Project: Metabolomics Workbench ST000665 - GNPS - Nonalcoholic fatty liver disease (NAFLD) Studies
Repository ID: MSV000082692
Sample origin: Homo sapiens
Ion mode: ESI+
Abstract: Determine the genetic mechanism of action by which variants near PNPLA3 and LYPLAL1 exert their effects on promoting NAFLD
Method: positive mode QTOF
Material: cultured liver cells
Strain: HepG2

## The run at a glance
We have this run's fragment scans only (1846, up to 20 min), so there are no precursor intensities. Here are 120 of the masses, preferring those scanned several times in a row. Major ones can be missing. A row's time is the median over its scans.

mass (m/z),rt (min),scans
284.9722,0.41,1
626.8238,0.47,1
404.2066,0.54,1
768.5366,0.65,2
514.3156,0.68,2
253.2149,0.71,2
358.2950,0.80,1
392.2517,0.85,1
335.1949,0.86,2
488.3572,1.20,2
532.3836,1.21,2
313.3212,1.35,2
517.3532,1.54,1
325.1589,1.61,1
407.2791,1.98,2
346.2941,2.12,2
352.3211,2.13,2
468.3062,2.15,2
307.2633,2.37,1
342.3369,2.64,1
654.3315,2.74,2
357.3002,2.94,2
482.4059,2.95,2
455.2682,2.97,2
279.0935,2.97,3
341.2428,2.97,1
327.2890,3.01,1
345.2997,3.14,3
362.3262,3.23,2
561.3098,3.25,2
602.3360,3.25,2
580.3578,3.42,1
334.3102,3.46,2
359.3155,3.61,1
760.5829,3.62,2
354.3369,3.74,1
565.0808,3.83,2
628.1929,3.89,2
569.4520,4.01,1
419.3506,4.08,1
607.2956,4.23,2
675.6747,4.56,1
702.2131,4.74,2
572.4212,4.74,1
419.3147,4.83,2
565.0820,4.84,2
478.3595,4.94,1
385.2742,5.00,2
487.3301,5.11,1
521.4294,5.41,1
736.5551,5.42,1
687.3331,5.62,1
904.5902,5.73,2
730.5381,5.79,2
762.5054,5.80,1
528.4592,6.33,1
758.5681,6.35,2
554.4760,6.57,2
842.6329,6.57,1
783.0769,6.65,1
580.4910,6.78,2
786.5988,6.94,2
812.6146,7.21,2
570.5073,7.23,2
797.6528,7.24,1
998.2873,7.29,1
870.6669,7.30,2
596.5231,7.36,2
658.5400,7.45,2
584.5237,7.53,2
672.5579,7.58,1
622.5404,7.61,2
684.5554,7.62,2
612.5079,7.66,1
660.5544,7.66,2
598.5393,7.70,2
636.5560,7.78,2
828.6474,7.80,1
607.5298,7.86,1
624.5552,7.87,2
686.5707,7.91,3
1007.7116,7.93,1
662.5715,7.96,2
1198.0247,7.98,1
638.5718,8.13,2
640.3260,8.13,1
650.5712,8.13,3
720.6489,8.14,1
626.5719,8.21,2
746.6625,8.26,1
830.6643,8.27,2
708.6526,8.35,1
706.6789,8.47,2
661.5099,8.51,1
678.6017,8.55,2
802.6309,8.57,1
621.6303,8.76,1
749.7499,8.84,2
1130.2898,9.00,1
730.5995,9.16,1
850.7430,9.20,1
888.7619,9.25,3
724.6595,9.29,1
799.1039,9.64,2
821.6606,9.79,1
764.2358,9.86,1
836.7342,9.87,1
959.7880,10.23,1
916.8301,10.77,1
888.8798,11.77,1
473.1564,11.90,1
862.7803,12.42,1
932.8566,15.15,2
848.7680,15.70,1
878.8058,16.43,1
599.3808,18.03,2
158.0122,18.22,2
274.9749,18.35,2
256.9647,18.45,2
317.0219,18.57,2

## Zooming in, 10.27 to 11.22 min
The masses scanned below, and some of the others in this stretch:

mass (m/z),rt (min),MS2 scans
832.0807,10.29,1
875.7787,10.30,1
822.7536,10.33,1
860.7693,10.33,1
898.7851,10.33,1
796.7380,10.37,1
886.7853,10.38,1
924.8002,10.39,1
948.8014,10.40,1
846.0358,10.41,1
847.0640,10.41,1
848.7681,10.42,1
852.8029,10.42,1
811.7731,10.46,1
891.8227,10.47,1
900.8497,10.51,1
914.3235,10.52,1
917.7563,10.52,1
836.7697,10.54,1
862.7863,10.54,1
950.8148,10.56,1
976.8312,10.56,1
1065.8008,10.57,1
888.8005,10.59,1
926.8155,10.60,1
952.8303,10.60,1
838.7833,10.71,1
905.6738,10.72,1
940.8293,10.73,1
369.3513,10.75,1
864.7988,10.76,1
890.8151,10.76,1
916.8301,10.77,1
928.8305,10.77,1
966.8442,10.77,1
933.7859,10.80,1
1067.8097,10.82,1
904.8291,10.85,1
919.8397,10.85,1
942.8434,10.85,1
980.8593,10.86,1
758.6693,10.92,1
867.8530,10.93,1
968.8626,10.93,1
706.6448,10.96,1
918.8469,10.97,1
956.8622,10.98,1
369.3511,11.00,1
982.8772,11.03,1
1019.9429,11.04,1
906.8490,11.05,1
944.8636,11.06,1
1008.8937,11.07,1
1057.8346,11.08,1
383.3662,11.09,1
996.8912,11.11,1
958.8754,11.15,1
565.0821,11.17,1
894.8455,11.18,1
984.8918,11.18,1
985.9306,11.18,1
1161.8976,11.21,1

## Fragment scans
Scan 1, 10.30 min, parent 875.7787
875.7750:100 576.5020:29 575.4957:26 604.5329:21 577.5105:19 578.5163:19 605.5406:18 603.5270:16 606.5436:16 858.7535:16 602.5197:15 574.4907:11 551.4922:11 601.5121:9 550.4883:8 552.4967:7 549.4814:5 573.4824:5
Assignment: Precursor loses NH3 to 858.7535. Formula: undetermined. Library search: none. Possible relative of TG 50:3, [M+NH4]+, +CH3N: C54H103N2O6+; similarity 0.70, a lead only.

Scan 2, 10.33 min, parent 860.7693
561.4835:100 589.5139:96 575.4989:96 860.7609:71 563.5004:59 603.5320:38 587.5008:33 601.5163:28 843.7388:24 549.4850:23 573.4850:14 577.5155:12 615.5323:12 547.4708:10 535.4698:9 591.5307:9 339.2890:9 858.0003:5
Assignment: Assigned ions: 603.5320 C39H71O4+, 587.5008 C38H67O4+. triacylglycerol; TG 51:3; C54H98O6; [M+NH4]+.

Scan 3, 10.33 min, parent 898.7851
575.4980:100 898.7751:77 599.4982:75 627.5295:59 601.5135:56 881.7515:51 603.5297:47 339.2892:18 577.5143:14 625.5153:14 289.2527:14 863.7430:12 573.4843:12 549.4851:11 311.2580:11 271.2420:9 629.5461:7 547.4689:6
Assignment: Ion formula C57H104NO6+; adduct and structure open. A better scan would help confirm this.

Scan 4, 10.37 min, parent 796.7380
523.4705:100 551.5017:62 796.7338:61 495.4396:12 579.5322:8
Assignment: Fragment formulas: 551.5017 C35H67O4+, 523.4705 C33H63O4+. Level 3: TG 46:0 | C49H94O6 | [M+NH4]+.

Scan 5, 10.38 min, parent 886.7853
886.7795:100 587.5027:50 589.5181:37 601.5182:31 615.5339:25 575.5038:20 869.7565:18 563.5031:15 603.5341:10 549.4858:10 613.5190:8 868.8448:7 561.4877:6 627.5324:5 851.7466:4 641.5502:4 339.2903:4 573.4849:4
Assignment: Fragment formulas: 615.5339 C40H71O4+, 601.5182 C39H69O4+, 589.5181 C38H69O4+, 587.5027 C38H67O4+. [M+NH4]+ of TG 53:4, C56H100O6 (rule-based lipid annotation).

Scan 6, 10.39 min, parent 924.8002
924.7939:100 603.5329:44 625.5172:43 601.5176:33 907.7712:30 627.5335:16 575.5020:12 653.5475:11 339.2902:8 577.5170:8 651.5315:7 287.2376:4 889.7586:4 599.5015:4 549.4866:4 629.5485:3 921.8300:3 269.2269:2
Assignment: Assigned ions: 625.5172 C41H69O4+, 603.5329 C39H71O4+, 601.5176 C39H69O4+. Lipid: TG 56:6 (C59H102O6, [M+NH4]+).

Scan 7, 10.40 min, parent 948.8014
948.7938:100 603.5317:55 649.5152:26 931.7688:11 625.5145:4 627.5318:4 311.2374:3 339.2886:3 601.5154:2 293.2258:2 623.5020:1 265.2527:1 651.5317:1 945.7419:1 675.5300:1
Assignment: Assigned ions: 627.5318 C41H71O4+, 603.5317 C39H71O4+. Lipid: TG 58:8 (C61H102O6, [M+NH4]+).

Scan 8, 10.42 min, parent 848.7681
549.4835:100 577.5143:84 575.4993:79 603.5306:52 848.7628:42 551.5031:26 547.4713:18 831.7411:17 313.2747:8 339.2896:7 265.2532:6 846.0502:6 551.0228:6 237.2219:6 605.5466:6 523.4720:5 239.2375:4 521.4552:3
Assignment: Fragment formulas: 831.7411 C53H99O6+, 551.5031 C35H67O4+, 547.4713 C35H63O4+, 339.2896 C21H39O3+, 313.2747 C19H37O3+, 265.2532 C18H33O+. [M+NH4]+ of TG 50:2, C53H98O6 (rule-based lipid annotation).

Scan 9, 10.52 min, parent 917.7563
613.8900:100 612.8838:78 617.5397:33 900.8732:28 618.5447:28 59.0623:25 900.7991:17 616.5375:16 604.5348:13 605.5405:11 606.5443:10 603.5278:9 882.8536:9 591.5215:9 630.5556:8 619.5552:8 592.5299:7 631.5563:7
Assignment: Ion formula C58H102NaO6+; adduct and structure open. Another ion of the same compound would help confirm this.

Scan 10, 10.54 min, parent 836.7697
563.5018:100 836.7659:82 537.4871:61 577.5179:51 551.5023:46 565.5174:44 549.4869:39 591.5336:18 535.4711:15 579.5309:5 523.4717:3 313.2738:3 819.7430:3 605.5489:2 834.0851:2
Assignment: Peaks explained: 577.5179 C37H69O4+, 563.5018 C36H67O4+, 551.5023 C35H67O4+, 537.4871 C34H65O4+. Level 3: TG 49:1 | C52H98O6 | [M+NH4]+.

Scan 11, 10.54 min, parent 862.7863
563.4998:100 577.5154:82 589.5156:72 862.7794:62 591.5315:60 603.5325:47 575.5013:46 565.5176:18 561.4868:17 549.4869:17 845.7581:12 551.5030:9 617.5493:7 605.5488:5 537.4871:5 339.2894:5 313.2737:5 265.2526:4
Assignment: Peaks explained: 603.5325 C39H71O4+, 575.5013 C37H67O4+. [M+NH4]+ of TG 51:2, C54H100O6 (rule-based lipid annotation).

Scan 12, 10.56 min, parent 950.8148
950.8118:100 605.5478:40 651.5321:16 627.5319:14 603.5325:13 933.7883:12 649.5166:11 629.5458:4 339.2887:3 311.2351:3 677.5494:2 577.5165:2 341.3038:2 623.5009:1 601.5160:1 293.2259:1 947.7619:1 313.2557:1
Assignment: Assigned product ions: 651.5321 C43H71O4+, 627.5319 C41H71O4+, 605.5478 C39H73O4+, 603.5325 C39H71O4+. [M+NH4]+ of TG 58:7, C61H104O6 (rule-based lipid annotation).

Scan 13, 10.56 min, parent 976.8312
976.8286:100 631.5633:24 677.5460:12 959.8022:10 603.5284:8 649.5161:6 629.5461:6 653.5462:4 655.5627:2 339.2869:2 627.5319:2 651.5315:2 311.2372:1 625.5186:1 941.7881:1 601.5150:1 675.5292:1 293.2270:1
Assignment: Assigned product ions: 959.8022 C63H107O6+, 649.5161 C43H69O4+, 631.5633 C41H75O4+. [M+NH4]+ of TG 60:8, C63H106O6 (rule-based lipid annotation). Only the total of carbons and double bonds is known.

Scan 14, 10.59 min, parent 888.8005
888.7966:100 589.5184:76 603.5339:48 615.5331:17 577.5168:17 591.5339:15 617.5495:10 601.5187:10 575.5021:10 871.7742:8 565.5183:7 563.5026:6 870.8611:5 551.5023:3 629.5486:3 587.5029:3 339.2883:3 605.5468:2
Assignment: Level 3: TG 53:3 | C56H102O6 | [M+NH4]+.

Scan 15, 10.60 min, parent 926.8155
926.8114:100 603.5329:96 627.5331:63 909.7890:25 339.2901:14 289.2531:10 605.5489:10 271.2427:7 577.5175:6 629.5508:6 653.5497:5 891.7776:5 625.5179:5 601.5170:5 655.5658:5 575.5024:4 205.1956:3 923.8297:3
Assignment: Assigned product ions: 909.7890 C59H105O6+, 627.5331 C41H71O4+, 605.5489 C39H73O4+, 603.5329 C39H71O4+, 339.2901 C21H39O3+, 289.2531 C20H33O+. [M+NH4]+ of TG 56:5, C59H104O6 (rule-based lipid annotation).

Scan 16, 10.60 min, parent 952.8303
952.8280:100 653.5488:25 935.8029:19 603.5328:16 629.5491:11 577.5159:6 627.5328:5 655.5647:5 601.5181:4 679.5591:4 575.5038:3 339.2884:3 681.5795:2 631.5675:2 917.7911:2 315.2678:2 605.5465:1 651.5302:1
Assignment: Peaks explained: 935.8029 C61H107O6+, 653.5488 C43H73O4+, 629.5491 C41H73O4+, 603.5328 C39H71O4+. Lipid: TG 58:6 (C61H106O6, [M+NH4]+). Only the total of carbons and double bonds is known.

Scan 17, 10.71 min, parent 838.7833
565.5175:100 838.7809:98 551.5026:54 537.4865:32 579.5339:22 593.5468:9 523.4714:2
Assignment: Fragment formulas: 565.5175 C36H69O4+, 551.5026 C35H67O4+. triacylglycerol; TG 49:0; C52H100O6; [M+NH4]+.

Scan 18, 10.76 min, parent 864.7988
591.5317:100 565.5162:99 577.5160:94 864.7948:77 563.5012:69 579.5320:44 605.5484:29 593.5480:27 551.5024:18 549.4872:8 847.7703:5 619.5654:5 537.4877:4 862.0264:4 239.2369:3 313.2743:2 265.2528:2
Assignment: Assigned product ions: 591.5317 C38H71O4+, 565.5162 C36H69O4+. [M+NH4]+ of TG 51:1, C54H102O6 (rule-based lipid annotation).

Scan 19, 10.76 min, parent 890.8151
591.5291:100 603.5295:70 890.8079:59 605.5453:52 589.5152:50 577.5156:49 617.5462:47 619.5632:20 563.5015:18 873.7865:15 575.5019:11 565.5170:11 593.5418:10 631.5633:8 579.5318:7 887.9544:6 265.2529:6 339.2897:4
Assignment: [M+NH4]+ of TG 53:2, C56H104O6 (rule-based lipid annotation). Only the total of carbons and double bonds is known.

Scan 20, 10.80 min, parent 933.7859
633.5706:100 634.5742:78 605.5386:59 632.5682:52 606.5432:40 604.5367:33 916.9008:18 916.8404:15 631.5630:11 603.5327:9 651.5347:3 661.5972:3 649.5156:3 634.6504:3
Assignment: Ion formula C59H106NaO6+; adduct and structure open. Another ion of the same compound would help confirm this.

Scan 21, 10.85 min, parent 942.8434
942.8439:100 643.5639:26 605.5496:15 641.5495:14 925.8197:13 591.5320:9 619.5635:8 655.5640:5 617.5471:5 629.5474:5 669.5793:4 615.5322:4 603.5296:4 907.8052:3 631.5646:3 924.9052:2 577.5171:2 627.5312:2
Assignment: Peaks explained: 643.5639 C42H75O4+, 605.5496 C39H73O4+. [M+NH4]+ of TG 57:4, C60H108O6 (rule-based lipid annotation). Only the total of carbons and double bonds is known.

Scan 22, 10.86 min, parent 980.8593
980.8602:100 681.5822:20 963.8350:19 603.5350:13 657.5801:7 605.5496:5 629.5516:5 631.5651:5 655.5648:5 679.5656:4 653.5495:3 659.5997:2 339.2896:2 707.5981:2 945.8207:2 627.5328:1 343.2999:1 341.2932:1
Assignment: Fragments: 963.8350 C63H111O6+, 681.5822 C45H77O4+, 657.5801 C43H77O4+, 629.5516 C41H73O4+, 605.5496 C39H73O4+, 603.5350 C39H71O4+. [M+NH4]+ of TG 60:6, C63H110O6 (rule-based lipid annotation).

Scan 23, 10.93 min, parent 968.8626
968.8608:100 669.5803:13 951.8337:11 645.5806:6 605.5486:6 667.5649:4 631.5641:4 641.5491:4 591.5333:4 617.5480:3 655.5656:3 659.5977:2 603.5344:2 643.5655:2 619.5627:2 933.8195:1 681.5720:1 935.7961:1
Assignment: Fragment formulas: 951.8337 C62H111O6+, 669.5803 C44H77O4+. [M+NH4]+ of TG 59:5, C62H110O6 (rule-based lipid annotation). Only the total of carbons and double bonds is known.

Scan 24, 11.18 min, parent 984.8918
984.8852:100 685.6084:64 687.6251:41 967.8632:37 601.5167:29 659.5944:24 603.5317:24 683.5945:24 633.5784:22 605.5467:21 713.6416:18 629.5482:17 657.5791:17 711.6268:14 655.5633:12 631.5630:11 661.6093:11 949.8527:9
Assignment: Peaks explained: 687.6251 C45H83O4+, 659.5944 C43H79O4+, 601.5167 C39H69O4+. Precursor ion composition C63H118NO6+; no structure assigned.

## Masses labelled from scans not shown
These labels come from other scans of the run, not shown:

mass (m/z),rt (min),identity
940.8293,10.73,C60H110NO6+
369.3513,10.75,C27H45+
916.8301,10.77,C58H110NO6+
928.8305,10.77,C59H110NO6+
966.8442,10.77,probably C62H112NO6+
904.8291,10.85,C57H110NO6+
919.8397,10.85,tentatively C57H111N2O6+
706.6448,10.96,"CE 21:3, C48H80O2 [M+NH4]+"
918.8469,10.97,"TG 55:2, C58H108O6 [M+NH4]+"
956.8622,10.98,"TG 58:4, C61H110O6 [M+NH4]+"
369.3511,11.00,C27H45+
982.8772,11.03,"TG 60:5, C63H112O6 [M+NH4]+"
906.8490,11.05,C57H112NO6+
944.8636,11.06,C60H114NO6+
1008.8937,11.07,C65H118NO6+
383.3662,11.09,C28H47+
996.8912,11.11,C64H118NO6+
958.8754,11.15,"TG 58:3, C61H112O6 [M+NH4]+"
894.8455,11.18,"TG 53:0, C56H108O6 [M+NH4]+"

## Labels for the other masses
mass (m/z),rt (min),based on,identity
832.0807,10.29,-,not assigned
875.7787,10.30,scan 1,not assigned
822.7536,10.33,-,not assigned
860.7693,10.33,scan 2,"TG 51:3, C54H98O6 [M+NH4]+"
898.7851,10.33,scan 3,probably C57H104NO6+
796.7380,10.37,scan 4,"TG 46:0, C49H94O6 [M+NH4]+"
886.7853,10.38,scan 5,"TG 53:4, C56H100O6 [M+NH4]+"
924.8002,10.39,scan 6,"TG 56:6, C59H102O6 [M+NH4]+"
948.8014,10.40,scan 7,"TG 58:8, C61H102O6 [M+NH4]+"
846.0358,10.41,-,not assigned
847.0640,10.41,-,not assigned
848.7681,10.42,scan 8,"TG 50:2, C53H98O6 [M+NH4]+"
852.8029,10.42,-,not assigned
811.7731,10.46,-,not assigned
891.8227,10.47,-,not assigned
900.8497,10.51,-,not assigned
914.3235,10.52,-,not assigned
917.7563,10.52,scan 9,probably C58H102NaO6+
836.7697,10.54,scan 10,"TG 49:1, C52H98O6 [M+NH4]+"
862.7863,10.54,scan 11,"TG 51:2, C54H100O6 [M+NH4]+"
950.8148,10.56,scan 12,"TG 58:7, C61H104O6 [M+NH4]+"
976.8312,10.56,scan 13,"TG 60:8, C63H106O6 [M+NH4]+"
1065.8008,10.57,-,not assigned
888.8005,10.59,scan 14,"TG 53:3, C56H102O6 [M+NH4]+"
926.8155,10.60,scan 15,"TG 56:5, C59H104O6 [M+NH4]+"
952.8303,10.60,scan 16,"TG 58:6, C61H106O6 [M+NH4]+"
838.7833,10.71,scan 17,"TG 49:0, C52H100O6 [M+NH4]+"
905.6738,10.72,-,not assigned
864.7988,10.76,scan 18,"TG 51:1, C54H102O6 [M+NH4]+"
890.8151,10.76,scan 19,"TG 53:2, C56H104O6 [M+NH4]+"
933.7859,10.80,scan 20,probably C59H106NaO6+
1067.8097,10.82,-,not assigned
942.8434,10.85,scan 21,"TG 57:4, C60H108O6 [M+NH4]+"
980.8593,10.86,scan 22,"TG 60:6, C63H110O6 [M+NH4]+"
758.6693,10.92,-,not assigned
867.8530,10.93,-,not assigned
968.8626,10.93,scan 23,"TG 59:5, C62H110O6 [M+NH4]+"
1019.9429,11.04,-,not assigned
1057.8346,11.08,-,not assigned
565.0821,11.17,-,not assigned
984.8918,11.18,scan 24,C63H118NO6+
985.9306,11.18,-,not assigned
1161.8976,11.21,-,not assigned